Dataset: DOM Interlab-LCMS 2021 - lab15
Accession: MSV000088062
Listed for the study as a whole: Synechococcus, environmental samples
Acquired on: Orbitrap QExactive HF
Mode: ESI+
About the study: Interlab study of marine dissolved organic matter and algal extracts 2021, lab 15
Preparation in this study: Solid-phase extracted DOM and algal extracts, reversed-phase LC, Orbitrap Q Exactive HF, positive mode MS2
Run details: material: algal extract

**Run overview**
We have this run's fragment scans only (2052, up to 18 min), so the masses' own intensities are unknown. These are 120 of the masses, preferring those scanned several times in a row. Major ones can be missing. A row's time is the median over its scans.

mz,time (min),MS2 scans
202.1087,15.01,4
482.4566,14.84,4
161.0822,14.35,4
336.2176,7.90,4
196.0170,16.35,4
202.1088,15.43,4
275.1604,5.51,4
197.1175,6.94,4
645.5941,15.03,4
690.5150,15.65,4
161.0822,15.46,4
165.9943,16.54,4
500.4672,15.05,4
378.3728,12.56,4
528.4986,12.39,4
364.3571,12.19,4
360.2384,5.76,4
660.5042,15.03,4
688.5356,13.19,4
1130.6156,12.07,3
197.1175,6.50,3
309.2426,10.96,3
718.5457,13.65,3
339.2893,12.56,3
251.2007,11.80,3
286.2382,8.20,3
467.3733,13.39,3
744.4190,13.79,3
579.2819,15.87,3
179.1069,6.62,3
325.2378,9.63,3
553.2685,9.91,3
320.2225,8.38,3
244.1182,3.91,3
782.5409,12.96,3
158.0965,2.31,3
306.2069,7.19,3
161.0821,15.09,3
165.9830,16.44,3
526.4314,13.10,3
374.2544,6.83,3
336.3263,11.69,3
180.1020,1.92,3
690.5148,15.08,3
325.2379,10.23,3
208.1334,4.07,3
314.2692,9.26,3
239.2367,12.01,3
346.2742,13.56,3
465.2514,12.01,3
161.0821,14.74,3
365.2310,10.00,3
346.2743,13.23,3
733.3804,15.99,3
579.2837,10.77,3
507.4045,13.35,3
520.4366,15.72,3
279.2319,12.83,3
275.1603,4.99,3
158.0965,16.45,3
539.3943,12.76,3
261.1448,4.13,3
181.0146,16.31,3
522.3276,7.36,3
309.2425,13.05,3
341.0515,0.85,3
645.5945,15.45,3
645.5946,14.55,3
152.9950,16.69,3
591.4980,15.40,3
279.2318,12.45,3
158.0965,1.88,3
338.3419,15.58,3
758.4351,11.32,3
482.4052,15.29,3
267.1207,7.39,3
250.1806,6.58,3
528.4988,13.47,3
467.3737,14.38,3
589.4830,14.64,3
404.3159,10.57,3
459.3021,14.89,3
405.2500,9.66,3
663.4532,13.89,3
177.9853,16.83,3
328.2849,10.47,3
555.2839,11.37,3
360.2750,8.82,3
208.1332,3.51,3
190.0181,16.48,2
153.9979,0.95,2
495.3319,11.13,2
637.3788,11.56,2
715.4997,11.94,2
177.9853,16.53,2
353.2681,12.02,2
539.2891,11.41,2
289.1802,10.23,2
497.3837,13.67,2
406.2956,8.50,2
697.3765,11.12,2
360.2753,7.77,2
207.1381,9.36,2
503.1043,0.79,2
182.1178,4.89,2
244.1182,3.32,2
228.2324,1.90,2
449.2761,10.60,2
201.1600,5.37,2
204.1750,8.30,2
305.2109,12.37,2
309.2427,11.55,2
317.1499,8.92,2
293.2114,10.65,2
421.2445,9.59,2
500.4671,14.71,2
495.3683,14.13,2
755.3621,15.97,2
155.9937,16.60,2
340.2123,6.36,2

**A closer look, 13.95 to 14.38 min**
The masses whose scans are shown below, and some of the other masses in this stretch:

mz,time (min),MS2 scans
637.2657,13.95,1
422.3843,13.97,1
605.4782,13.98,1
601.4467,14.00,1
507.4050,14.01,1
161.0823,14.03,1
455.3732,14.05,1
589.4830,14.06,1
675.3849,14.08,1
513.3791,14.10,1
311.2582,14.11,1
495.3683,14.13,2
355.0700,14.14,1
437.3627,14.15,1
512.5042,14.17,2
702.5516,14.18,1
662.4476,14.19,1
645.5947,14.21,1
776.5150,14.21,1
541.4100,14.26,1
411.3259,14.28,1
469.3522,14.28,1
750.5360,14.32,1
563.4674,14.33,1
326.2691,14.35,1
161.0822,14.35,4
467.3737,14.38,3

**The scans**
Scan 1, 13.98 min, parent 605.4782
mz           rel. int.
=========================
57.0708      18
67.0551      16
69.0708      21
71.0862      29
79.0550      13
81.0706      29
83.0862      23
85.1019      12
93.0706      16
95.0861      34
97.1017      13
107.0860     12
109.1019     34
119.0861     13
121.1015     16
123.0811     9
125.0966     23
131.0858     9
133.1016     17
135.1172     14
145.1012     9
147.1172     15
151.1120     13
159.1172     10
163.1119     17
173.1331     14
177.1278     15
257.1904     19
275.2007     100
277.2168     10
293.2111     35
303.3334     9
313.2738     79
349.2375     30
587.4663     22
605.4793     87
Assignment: Assigned ions: 313.2738 C19H37O3+, 293.2111 C18H29O3+, 275.2007 C18H27O2+, 109.1019 C8H13+. Ion formula C37H65O6+; adduct and structure open.

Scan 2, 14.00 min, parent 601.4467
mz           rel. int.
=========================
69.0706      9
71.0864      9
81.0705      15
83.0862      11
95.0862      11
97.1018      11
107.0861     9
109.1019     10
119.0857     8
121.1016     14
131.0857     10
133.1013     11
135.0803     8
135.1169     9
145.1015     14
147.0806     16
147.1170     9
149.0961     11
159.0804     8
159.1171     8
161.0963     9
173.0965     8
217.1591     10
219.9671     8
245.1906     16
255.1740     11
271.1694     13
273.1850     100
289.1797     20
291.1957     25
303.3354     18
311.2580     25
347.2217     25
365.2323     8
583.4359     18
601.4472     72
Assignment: Assigned ions: 291.1957 C18H27O3+, 273.1850 C18H25O2+. Ion formula C37H61O6+; adduct and structure open.

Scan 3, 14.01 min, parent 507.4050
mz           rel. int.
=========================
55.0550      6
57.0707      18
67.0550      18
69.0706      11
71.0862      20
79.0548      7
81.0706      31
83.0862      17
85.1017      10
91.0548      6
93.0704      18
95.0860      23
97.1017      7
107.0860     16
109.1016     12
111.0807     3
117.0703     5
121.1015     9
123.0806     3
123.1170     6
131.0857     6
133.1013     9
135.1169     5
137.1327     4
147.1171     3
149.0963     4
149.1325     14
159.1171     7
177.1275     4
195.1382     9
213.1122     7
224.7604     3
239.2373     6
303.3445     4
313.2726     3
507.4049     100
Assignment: Fragment formulas: 95.0860 C7H11+, 93.0704 C7H9+, 81.0706 C6H9+, 71.0862 C5H11+, 67.0550 C5H7+, 57.0707 C4H9+. Tentative composition C31H55O5+.

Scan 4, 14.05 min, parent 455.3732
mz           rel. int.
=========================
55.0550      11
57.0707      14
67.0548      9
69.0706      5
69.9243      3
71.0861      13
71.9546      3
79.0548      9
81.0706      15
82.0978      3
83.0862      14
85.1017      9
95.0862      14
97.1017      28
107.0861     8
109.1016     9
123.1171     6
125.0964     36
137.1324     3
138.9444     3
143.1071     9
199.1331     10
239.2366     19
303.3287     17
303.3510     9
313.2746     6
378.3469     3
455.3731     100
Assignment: Tentative composition C27H51O5+. This scan alone may not settle the call.

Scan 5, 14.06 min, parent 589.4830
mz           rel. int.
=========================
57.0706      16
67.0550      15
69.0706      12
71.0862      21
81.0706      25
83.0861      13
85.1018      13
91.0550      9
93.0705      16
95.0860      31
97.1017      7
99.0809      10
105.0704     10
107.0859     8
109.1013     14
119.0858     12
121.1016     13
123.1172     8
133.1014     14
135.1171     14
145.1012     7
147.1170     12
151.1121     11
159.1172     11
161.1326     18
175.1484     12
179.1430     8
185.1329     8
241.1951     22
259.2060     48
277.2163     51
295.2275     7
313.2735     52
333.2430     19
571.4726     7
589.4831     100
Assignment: Assigned product ions: 277.2163 C18H29O2+, 259.2060 C18H27O+. Ion formula C37H65O5+; adduct and structure open. Class: Glycerolipids.

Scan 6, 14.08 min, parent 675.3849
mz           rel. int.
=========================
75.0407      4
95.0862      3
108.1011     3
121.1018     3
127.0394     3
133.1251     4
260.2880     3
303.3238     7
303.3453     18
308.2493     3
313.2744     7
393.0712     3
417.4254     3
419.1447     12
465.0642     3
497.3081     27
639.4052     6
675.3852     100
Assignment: Fragments with one fitting formula: 127.0394 C6H7O3+, 121.1018 C9H13+, 95.0862 C7H11+.

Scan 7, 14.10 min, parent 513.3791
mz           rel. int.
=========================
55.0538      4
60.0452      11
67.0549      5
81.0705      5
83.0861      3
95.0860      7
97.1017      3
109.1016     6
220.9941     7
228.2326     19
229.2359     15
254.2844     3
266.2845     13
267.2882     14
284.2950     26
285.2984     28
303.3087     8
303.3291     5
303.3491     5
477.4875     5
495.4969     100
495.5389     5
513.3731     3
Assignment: Fragments with one fitting formula: 109.1016 C8H13+, 95.0860 C7H11+, 81.0705 C6H9+, 67.0549 C5H7+, 60.0452 C2H6NO+.

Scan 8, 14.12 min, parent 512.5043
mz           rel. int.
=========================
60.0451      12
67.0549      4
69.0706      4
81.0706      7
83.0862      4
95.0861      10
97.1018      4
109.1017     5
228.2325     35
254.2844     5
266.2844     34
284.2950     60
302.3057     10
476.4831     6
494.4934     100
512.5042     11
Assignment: The precursor loses H2O (water) to 494.4934. Cer 32:0;O2, C32H65NO3, [M+H]+ (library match). Compound class: ceramide.

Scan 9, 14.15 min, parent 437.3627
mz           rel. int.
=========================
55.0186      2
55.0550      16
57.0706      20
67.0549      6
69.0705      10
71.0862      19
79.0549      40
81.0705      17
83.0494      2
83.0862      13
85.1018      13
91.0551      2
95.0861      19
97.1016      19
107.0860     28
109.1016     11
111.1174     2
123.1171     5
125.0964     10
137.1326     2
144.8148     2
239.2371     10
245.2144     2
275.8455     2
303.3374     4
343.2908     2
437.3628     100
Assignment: Fragments: 107.0860 C8H11+, 79.0549 C6H7+. Ion formula C27H49O4+; adduct and structure open. Class: Glycerolipids.

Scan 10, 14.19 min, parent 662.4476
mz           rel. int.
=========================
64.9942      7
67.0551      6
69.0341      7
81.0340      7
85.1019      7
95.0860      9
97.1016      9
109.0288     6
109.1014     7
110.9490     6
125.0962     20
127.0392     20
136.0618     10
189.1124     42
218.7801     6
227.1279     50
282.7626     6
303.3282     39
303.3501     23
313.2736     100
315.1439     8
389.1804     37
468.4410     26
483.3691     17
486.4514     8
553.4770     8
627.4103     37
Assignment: Fragments with one fitting formula: 136.0618 C5H6N5+, 127.0392 C6H7O3+, 125.0962 C8H13O+, 97.1016 C7H13+, 95.0860 C7H11+.

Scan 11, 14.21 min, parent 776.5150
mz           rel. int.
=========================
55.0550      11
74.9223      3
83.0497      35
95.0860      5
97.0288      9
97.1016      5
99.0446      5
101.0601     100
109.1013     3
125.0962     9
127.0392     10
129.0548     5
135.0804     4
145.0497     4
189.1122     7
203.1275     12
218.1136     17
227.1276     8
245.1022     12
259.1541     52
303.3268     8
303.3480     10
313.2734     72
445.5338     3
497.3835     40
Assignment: Fragments: 497.3835 C29H53O6+, 259.1541 C13H23O5+, 101.0601 C5H9O2+. Tentative composition C40H74NO13+.

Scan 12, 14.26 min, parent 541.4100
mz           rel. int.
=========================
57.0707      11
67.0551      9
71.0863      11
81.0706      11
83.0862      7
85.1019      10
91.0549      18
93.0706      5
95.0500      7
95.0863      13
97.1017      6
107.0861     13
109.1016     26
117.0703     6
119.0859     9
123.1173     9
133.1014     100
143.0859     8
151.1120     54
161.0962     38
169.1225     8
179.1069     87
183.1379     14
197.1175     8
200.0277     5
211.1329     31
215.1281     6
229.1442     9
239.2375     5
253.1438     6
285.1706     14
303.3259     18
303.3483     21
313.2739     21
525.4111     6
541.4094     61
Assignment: Formula candidates: C31H57O7+ 0.79. If right, neutral C31H56O7, [M+H]+. If C31H57O7+: fragments: 179.1069 C11H15O2+, 151.1120 C10H15O+, 133.1014 C10H13+.

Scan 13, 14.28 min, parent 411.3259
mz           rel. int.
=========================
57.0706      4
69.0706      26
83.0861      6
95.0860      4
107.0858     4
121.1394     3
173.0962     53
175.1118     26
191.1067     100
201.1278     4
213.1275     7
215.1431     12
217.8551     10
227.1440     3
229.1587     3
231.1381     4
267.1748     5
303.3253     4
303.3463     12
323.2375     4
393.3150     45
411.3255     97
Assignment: Fragment formulas: 393.3150 C28H41O+, 215.1431 C15H19O+, 191.1067 C12H15O2+, 175.1118 C12H15O+, 173.0962 C12H13O+, 69.0706 C5H9+. Ion formula C28H43O2+; adduct and structure open. Class: Steroids and steroid derivatives.
Candidates, with the chance of each:
  Ergosterol peroxide, CC(C)C(C)C=CC(C)C1CCC2C1(C)CCC1C23C=CC2(CC(O)CCC12C)OO3 as [M+H-H2O]+, p=0.26
  C=C(CCC(C)C1CCC2C3=C(CCC21C)C1(C)CCC(O)CC1=CC3=O)C(C)C as [M+H]+ (in silico), p=0.12
  not listed, p=0.62

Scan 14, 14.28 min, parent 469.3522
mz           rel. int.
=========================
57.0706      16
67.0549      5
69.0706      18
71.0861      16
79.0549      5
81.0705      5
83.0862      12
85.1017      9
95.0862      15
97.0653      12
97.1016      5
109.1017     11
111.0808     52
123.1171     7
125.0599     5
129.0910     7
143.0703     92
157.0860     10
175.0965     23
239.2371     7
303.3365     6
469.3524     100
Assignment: Peaks explained: 175.0965 C8H15O4+, 143.0703 C7H11O3+, 111.0808 C7H11O+, 71.0861 C5H11+, 69.0706 C5H9+, 57.0706 C4H9+. Tentative composition C27H49O6+.

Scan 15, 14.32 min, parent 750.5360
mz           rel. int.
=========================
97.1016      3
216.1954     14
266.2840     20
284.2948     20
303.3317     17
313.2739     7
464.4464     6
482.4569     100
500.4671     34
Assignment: Formula candidates: C39H76NO12+ 0.46.

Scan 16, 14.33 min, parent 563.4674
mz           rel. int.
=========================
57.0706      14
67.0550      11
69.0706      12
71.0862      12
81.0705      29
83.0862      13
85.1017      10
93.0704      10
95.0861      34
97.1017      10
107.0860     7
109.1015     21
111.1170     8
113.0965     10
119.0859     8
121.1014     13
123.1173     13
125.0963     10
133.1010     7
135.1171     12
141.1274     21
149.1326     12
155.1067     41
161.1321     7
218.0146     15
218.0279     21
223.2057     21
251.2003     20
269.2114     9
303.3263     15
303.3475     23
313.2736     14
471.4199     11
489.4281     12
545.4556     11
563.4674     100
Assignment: Assigned ions: 155.1067 C9H15O2+, 95.0861 C7H11+, 81.0705 C6H9+. Tentative composition C35H63O5+.
Candidates, with the chance of each:
  CCCCCCCCCCCCC(O)C1CCC(C(O)CCCCCCCCCC=CCC2=CC(C)OC2=O)O1 as [M+H]+, p=0.15
  Giganin, CCCCCCCCCCCCCCC(O)C(O)CCC=CCCC(O)CCCCCC(O)CC1=CC(C)OC1=O as [M+H-H2O]+, p=0.06
  not listed, p=0.79

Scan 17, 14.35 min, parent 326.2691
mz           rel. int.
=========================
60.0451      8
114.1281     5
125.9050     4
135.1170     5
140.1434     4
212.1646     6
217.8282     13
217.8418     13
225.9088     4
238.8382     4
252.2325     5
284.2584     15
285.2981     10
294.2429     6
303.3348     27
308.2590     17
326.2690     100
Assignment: Mass differences fit H2O to 308.2590, CH4O to 294.2429, C2H2O to 284.2584. Assigned ions: 308.2590 C19H34NO2+, 294.2429 C18H32NO2+, 284.2584 C17H34NO2+, 252.2325 C16H30NO+, 212.1646 C12H22NO2+, 60.0451 C2H6NO+. Tentative composition C19H36NO3+.

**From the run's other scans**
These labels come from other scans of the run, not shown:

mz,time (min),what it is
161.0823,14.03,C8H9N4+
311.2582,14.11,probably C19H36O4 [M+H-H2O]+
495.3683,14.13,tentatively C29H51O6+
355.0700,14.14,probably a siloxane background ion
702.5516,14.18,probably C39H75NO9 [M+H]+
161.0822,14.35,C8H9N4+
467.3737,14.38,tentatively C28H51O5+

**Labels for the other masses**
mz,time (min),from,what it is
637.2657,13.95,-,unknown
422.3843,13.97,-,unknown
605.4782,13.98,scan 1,C37H65O6+
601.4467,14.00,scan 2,C37H61O6+
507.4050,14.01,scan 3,tentatively C31H55O5+
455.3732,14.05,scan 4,tentatively C27H51O5+
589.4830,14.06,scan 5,C37H65O5+
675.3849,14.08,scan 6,unknown
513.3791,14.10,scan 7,unknown
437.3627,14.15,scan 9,C27H49O4+
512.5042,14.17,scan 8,"putatively Cer 32:0;O2, C32H65NO3 [M+H]+"
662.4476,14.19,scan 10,unknown
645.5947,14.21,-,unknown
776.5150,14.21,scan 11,tentatively C40H74NO13+
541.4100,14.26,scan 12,unknown
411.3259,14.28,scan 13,C28H43O2+
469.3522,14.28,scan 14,tentatively C27H49O6+
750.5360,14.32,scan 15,unknown
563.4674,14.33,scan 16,tentatively C35H63O5+
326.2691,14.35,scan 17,tentatively C19H36NO3+